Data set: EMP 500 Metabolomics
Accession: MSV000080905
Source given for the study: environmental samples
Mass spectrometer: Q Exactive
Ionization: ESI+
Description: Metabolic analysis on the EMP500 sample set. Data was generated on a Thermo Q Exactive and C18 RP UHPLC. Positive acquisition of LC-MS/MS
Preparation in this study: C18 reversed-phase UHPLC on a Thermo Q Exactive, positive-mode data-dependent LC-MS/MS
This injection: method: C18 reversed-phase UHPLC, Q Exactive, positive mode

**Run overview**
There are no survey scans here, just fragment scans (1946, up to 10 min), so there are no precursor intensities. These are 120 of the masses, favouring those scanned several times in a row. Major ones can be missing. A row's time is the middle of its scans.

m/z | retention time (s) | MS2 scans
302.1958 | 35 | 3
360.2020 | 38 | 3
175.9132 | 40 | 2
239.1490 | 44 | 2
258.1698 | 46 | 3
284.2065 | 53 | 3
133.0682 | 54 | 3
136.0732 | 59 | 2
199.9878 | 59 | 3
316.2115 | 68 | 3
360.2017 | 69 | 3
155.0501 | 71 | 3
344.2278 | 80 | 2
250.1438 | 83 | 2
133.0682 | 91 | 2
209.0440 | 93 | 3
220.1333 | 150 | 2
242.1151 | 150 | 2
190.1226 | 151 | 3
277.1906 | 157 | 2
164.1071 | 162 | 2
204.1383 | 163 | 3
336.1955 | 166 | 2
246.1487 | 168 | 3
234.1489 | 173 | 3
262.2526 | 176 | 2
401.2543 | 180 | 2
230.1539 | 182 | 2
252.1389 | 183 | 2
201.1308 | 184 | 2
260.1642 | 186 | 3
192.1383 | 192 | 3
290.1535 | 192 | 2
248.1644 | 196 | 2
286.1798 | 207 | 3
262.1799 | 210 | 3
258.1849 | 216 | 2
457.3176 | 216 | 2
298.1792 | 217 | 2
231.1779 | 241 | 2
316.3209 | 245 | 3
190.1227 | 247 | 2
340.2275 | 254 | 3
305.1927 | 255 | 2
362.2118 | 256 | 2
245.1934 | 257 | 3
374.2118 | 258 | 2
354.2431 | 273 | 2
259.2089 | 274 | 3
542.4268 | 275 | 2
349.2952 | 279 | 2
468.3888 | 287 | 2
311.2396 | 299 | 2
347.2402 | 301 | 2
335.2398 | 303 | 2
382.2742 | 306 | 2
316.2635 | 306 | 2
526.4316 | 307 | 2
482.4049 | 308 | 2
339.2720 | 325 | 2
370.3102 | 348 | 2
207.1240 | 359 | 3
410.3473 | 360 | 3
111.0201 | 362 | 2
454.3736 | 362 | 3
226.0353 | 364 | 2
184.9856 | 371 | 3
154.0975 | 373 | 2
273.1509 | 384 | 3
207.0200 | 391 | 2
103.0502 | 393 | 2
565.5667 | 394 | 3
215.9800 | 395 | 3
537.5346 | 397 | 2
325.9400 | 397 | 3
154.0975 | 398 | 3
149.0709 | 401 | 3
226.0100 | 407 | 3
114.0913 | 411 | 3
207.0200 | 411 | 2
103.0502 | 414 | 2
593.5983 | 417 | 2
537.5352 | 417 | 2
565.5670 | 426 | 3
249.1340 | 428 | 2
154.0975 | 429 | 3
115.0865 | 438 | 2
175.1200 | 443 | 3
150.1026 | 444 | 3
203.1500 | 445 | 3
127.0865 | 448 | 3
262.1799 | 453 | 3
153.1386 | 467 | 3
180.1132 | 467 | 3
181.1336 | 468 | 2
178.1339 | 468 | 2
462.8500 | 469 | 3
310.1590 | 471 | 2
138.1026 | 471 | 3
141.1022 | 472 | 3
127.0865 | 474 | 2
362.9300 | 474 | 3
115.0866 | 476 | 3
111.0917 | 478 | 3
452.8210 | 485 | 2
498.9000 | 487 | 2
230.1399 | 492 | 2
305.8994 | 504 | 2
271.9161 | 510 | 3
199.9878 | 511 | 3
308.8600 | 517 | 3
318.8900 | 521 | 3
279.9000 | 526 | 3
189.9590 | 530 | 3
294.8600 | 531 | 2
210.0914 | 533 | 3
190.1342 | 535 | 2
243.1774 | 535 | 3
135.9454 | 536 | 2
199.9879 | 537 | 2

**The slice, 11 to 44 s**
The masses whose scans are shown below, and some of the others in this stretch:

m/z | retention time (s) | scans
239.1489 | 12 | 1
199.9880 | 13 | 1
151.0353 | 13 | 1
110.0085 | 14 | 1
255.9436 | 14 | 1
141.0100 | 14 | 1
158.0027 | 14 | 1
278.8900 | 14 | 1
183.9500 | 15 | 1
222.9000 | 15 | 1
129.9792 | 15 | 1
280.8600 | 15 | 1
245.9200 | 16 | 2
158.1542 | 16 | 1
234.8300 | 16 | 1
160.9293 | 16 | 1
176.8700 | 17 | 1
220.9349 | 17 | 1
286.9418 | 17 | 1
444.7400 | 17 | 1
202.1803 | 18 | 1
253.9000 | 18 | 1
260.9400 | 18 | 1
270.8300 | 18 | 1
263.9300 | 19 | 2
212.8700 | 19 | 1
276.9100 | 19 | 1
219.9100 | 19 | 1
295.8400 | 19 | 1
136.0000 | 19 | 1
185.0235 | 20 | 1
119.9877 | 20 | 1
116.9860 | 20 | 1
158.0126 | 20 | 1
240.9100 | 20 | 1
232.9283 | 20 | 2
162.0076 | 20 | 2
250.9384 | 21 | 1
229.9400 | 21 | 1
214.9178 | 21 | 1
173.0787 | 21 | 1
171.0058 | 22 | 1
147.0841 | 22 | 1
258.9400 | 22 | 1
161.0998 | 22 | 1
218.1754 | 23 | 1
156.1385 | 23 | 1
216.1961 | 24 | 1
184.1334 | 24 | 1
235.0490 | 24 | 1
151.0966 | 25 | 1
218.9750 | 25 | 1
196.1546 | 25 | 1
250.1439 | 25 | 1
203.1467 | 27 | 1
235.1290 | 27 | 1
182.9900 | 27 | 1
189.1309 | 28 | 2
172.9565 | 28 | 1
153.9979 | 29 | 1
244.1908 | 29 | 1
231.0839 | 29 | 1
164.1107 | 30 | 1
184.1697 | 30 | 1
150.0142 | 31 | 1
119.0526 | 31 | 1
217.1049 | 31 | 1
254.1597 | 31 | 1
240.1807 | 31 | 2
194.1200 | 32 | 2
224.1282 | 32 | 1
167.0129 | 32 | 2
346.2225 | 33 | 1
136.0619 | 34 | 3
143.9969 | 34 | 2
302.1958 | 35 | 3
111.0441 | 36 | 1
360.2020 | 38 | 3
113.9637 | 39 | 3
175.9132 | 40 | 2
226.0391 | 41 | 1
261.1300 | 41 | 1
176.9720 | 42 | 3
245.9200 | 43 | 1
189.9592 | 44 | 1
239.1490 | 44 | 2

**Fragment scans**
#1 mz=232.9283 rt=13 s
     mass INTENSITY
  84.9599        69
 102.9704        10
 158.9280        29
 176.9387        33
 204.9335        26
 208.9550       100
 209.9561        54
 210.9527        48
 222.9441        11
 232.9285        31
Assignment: Reads as inorganic or metal-containing ion. Confidence 0.80.

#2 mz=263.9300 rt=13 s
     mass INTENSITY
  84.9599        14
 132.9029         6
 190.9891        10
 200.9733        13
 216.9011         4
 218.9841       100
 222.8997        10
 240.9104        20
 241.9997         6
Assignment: Reads as inorganic or metal-containing ion. Confidence 0.80.

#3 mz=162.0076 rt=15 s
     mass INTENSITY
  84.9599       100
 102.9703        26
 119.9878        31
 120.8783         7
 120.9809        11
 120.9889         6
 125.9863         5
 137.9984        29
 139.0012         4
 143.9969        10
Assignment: Reads as inorganic or metal-containing ion. Confidence 0.80.

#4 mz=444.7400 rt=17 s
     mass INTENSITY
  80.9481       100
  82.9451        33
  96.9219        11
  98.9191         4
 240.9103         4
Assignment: Reads as inorganic or metal-containing ion. Confidence 0.65.

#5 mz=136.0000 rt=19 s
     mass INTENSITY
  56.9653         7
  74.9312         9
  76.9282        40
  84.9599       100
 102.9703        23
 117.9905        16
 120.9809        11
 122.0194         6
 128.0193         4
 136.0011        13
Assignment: Reads as inorganic or metal-containing ion. Confidence 0.80.

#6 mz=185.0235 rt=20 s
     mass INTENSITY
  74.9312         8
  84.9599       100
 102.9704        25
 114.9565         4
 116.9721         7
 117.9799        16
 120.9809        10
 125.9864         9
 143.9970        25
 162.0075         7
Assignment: Reads as inorganic or metal-containing ion. Confidence 0.80.

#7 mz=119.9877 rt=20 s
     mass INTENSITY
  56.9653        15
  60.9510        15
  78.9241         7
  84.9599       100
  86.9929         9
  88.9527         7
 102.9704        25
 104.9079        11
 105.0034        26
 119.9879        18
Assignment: Reads as inorganic or metal-containing ion. Confidence 0.80.

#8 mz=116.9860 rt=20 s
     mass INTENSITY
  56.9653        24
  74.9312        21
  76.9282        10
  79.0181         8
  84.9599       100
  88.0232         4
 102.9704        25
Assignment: Reads as inorganic or metal-containing ion. Confidence 0.80.

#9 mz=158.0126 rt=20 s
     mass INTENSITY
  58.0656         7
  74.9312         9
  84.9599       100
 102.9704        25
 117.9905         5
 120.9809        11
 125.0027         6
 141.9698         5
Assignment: Probably not a sample metabolite as such: calcium adduct ion, CaC4H8NO3+. Confidence 0.75.

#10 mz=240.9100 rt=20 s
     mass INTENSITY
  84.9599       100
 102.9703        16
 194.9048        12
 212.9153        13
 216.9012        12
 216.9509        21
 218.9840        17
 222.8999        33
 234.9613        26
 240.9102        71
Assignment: Reads as inorganic or metal-containing ion. Confidence 0.80.

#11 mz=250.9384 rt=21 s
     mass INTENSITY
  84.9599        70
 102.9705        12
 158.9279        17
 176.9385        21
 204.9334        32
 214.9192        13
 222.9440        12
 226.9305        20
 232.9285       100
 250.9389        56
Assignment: Reads as inorganic or metal-containing ion. Confidence 0.80.

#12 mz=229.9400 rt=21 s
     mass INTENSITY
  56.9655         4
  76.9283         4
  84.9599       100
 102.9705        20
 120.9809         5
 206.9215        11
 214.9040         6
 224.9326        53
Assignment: Reads as inorganic or metal-containing ion. Confidence 0.80.

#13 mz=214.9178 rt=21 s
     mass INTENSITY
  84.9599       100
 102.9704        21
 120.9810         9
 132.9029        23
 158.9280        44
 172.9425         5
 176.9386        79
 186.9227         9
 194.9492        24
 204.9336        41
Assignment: Reads as inorganic or metal-containing ion. Confidence 0.80.

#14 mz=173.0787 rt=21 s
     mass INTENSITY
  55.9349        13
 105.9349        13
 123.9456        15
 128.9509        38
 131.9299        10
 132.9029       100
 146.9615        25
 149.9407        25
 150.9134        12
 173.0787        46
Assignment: The ion is C6H14NaO4+. Another ion of the same compound would help confirm this. Much of the strong signal is not assigned to this ion.

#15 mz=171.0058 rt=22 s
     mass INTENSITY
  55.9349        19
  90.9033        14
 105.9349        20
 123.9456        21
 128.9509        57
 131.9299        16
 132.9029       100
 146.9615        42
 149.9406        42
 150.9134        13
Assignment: Reads as inorganic or metal-containing ion. Confidence 0.80.

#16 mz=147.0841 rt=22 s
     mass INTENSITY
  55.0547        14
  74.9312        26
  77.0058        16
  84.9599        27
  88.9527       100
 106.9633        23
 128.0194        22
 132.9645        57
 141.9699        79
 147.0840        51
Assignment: Tentative composition C7H15OS+. This scan alone may not settle the call. Much of the strong signal is not assigned to this ion.

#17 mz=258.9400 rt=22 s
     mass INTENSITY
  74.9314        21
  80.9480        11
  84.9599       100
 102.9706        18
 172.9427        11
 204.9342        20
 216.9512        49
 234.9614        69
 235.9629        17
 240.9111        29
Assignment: Reads as inorganic or metal-containing ion. Confidence 0.80.

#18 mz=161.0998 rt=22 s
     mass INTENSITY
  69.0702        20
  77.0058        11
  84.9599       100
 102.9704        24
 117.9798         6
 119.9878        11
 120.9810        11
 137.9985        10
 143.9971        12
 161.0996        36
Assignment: Tentative composition C8H17OS+. This scan alone may not settle the call. Much of the strong signal is not assigned to this ion.

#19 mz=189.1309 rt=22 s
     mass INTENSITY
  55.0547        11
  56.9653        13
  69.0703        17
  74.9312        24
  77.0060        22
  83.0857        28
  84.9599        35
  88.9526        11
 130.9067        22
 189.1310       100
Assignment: Tentative composition C10H21OS+.

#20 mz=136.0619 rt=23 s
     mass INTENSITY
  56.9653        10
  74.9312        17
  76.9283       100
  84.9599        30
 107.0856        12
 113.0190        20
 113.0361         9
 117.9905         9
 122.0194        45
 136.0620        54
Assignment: Tentative composition C5H6N5+. This scan alone may not settle the call. Much of the strong signal is not assigned to this ion.

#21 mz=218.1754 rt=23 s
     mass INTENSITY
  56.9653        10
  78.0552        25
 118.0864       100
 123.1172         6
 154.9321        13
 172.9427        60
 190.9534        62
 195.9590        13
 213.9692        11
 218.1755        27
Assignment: Likely formula C11H23NO3 ([M+H]+, ion C11H24NO3+). Much of the strong signal is not assigned to this ion.

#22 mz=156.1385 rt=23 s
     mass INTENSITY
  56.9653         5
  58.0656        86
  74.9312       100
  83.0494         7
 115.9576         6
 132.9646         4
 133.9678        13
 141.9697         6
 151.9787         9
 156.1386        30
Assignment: [M+H]+ of C9H17NO; best candidate, uncertain: Triacetonamine, CC1(C)CC(=O)CC(C)(C)N1.

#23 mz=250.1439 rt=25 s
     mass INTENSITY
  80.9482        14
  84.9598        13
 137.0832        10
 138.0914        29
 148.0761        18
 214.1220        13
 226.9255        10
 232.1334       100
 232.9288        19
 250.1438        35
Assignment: The ion is C14H20NO3+. Confidence 0.97.
Peak formulas, by exact mass: 138.0914: C8H12NO+; 148.0761: C9H10NO+; 214.1220: C14H16NO+ loss of 2 H2O; 232.1334: C14H18NO2+ loss of H2O; 250.1438: C14H20NO3+ (precursor)

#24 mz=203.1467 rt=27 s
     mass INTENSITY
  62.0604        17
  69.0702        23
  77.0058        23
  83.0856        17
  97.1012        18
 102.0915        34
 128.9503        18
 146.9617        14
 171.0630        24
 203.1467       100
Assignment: Likely formula C11H22OS ([M+H]+, ion C11H23OS+).

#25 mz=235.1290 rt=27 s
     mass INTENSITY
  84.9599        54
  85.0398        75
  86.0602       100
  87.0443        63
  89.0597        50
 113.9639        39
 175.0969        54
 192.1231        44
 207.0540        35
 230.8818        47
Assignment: Tentative composition C9H19N2O5+. Another ion of the same compound would help confirm this. Confidence 0.61.
Peak formulas, by exact mass: 85.0398: C3H5N2O+; 86.0602: C4H8NO+; 87.0443: C4H7O2+; 89.0597: C4H9O2+; 175.0969: C8H15O4+ loss of CH4N2O; 192.1231: C8H18NO4+ loss of HNCO

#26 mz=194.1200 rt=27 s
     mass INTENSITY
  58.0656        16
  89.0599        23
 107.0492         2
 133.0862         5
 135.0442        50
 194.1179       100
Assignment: Likely formula C11H15NO2 ([M+H]+, ion C11H16NO2+). Confidence 0.84.
Peak formulas, by exact mass: 58.0656: C3H8N+; 107.0492: C7H7O+ loss of C4H9NO; 135.0442: C8H7O2+ loss of C3H9N; 194.1179: C11H16NO2+ (precursor)
Possible structures for C11H15NO2 [M+H]+ (probability): Butyl 4-aminobenzoate, CCCCOC(=O)c1ccc(N)cc1: 20%; pentyl pyridine-4-carboxylate, CCCCCOC(=O)c1ccncc1: 4%; none of these: 76%

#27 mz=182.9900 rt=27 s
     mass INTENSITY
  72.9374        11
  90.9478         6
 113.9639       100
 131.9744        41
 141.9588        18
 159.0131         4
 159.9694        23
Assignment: Reads as inorganic or metal-containing ion. Confidence 0.80.

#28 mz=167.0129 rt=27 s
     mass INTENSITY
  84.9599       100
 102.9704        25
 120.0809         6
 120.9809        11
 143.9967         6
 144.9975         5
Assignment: Reads as inorganic or metal-containing ion. Confidence 0.80.

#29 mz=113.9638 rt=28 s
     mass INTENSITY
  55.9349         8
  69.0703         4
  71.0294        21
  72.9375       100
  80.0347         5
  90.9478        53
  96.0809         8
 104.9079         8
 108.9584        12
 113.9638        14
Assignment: Probably not a sample metabolite as such: iron adduct ion, FeC2H4NO+. Confidence 0.97.

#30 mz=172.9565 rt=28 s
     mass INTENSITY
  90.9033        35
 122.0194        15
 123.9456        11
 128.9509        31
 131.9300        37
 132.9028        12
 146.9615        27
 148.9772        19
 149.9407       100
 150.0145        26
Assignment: Reads as inorganic or metal-containing ion. Confidence 0.80.

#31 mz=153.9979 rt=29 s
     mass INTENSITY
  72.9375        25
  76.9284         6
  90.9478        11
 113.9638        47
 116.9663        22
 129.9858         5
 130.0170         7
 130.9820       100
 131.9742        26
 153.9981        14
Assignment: Reads as inorganic or metal-containing ion. Confidence 0.80.

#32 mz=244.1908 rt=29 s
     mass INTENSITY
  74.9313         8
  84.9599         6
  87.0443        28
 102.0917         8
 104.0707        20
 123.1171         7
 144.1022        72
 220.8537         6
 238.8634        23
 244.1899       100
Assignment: Likely formula C13H25NO3 ([M+H]+, ion C13H26NO3+). Confidence 0.74.
Peak formulas, by exact mass: 87.0443: C4H7O2+; 102.0917: C5H12NO+; 104.0707: C4H10NO2+; 123.1171: C9H15+; 144.1022: C7H14NO2+; 244.1899: C13H26NO3+ (precursor)
Possible structures for C13H25NO3 [M+H]+ (probability): CC(=O)OCCN1C(C)(C)CC(O)CC1(C)C (in silico): 9%; CC1(C)CC(O)CC(C)(C)N1CCCC(=O)O: 3%; none of these: 88%

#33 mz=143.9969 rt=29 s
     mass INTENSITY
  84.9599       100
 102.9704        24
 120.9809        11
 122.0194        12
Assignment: Reads as inorganic or metal-containing ion. Confidence 0.80.

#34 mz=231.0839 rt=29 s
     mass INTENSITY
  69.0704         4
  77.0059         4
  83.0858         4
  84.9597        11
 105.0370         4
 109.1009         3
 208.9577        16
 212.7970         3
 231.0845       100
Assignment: Tentative composition C8H16NaO6+. This scan alone may not settle the call.

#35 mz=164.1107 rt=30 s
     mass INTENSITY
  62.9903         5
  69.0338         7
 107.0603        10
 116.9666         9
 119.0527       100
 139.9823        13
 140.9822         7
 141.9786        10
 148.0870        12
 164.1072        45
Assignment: Tentative composition C7H18NOS+. Another ion of the same compound would help confirm this. Confidence 0.71.
Peak formulas, by exact mass: 62.9903: CH3OS+; 69.0338: C4H5O+; 119.0527: C5H11OS+ loss of C2H7N

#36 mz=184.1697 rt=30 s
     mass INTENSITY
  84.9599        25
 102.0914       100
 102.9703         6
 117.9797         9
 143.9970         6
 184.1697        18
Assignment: Likely formula C11H21NO ([M+H]+, ion C11H22NO+). Confidence 0.81.
Peak formulas, by exact mass: 102.0914: C5H12NO+ loss of C6H10; 184.1697: C11H22NO+ (precursor)

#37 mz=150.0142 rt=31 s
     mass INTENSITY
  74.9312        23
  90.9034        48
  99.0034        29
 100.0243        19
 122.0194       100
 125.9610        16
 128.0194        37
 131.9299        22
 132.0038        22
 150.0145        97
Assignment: Losses from the precursor: H2O to 132.0038, CO to 122.0194. Formula: undetermined. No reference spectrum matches.

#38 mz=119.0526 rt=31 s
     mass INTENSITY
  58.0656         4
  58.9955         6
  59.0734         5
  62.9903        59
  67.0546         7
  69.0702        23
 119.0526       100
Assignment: Likely formula C5H10OS ([M+H]+, ion C5H11OS+). Confidence 0.96.
Peak formulas, by exact mass: 58.9955: C2H3S+ loss of C3H8O; 62.9903: CH3OS+ loss of C4H8; 67.0546: C5H7+; 69.0702: C5H9+ loss of H2OS; 119.0526: C5H11OS+ (precursor)
Possible structures for C5H10OS [M+H]+ (probability): 3-methyl-1-sulfinylbutane, CC(C)CC=S=O: 41%; 1-sulfinylpentane, CCCCC=[S+][O-] (in silico): 6%; 2-methyl-1-sulfinylbutane, CCC(C)C=S=O: 5%; none of these: 48%

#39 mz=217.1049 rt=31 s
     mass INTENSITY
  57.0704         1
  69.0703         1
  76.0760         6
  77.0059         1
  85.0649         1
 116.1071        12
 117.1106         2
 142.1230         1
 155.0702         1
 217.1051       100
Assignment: Tentative composition C9H14N4NaO+. This scan alone may not settle the call.

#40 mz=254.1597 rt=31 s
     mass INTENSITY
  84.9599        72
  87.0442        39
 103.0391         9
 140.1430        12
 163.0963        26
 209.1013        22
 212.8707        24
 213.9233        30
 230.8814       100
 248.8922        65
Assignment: The ion is C10H24NO6+. This scan alone may not settle the call. Much of the strong signal is not assigned to this ion.

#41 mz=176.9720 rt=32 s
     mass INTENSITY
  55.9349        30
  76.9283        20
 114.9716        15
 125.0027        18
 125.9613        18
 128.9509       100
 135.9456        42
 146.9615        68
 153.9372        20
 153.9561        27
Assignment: Reads as inorganic or metal-containing ion. Confidence 0.80.

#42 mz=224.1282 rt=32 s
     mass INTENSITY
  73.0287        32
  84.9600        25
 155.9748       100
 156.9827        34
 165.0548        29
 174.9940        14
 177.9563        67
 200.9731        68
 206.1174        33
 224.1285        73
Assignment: Tentative composition C12H18NO3+. This scan alone may not settle the call. Much of the strong signal is not assigned to this ion.

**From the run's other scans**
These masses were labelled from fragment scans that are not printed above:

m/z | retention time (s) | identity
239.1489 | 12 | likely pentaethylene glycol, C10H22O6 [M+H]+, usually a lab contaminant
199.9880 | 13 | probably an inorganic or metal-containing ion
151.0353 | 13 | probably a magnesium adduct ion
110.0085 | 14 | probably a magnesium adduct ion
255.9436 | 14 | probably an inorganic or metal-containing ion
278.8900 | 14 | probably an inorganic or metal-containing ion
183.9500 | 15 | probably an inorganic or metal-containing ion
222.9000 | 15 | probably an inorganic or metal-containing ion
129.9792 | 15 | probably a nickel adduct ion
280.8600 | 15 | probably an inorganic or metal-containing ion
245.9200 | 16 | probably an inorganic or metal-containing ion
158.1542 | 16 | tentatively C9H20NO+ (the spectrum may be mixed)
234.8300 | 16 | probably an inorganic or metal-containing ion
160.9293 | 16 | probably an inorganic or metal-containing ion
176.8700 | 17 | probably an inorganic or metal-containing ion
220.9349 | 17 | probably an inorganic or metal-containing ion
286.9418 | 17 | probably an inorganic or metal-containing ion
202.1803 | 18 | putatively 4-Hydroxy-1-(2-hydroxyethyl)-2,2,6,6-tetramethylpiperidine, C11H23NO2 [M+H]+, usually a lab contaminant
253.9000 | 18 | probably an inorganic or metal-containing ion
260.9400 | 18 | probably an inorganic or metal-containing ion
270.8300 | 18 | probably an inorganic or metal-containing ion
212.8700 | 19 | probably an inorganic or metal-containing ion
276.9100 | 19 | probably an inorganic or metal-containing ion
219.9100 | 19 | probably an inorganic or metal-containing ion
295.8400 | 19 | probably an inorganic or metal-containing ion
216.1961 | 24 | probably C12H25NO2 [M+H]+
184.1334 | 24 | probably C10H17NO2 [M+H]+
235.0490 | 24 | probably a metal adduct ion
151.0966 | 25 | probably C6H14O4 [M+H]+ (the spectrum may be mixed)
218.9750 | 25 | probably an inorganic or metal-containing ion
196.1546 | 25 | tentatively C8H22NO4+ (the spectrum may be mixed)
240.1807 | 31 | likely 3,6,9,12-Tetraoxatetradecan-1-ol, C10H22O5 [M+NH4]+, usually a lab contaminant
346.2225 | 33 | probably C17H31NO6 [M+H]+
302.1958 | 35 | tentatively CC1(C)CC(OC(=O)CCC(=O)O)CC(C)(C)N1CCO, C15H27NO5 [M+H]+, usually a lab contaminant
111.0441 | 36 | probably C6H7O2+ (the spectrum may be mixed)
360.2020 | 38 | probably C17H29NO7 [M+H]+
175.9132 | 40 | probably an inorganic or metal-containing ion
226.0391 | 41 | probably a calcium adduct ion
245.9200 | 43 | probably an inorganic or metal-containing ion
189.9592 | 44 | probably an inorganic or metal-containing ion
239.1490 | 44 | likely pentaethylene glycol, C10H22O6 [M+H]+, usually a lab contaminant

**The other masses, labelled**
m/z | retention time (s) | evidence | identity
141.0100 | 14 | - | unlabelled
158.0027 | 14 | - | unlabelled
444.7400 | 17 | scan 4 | probably an inorganic or metal-containing ion
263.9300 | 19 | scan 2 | probably an inorganic or metal-containing ion
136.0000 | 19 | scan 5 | probably an inorganic or metal-containing ion
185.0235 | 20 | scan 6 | probably an inorganic or metal-containing ion
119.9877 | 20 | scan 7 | probably an inorganic or metal-containing ion
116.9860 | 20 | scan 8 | probably an inorganic or metal-containing ion
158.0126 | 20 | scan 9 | probably a calcium adduct ion
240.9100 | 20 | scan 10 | probably an inorganic or metal-containing ion
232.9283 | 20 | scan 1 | probably an inorganic or metal-containing ion
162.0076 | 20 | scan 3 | probably an inorganic or metal-containing ion
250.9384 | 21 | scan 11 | probably an inorganic or metal-containing ion
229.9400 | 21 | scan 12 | probably an inorganic or metal-containing ion
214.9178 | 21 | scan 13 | probably an inorganic or metal-containing ion
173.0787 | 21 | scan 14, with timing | probably [M+Na]+ of the molecule that gives 151.0966 (C6H14O4)
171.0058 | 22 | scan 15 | probably an inorganic or metal-containing ion
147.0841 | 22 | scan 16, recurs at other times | tentatively C7H15OS+ (the spectrum may be mixed) (perhaps background, or a peak's tail)
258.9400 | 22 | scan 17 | probably an inorganic or metal-containing ion
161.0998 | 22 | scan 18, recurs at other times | tentatively C8H17OS+ (the spectrum may be mixed) (perhaps background, or a peak's tail)
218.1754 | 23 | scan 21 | probably C11H23NO3 [M+H]+ (the spectrum may be mixed)
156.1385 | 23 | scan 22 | tentatively Triacetonamine, C9H17NO [M+H]+, usually a lab contaminant
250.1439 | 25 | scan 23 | C14H20NO3+
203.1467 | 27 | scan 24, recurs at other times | probably C11H22OS [M+H]+ (perhaps background, or a peak's tail)
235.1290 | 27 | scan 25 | tentatively C9H19N2O5+
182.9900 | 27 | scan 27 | probably an inorganic or metal-containing ion
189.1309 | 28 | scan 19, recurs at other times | tentatively C10H21OS+ (perhaps background, or a peak's tail)
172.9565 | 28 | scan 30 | probably an inorganic or metal-containing ion
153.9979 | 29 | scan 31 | probably an inorganic or metal-containing ion
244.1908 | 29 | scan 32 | probably C13H25NO3 [M+H]+
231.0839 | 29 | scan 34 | tentatively C8H16NaO6+
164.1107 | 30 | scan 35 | tentatively C7H18NOS+
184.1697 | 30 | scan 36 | probably C11H21NO [M+H]+
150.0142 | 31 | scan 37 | unlabelled
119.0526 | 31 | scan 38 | probably C5H10OS [M+H]+
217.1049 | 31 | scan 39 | tentatively C9H14N4NaO+
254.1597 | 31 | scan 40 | probably C10H24NO6+ (the spectrum may be mixed)
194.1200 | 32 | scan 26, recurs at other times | probably C11H15NO2 [M+H]+ (perhaps background, or a peak's tail)
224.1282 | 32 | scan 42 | tentatively C12H18NO3+ (the spectrum may be mixed)
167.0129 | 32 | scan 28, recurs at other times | probably an inorganic or metal-containing ion (perhaps background, or a peak's tail)
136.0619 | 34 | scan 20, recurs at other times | tentatively C5H6N5+ (the spectrum may be mixed) (perhaps background, or a peak's tail)
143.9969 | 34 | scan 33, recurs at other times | probably an inorganic or metal-containing ion (perhaps background, or a peak's tail)
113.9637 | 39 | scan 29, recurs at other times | probably an iron adduct ion (perhaps background, or a peak's tail)
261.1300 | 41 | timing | probably [M+Na]+ of the molecule that gives 239.1490 (likely pentaethylene glycol), usually a lab contaminant
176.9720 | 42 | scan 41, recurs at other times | probably an inorganic or metal-containing ion (perhaps background, or a peak's tail)

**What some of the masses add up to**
- At 25 s, 2 masses probably come from one molecule, C6H14O4: 151.0966 [M+H]+ and 173.0787 [M+Na]+.
- At 44 s, 2 masses probably come from one molecule, likely pentaethylene glycol (C10H22O6), usually a lab contaminant: 239.1490 [M+H]+ and 261.1300 [M+Na]+.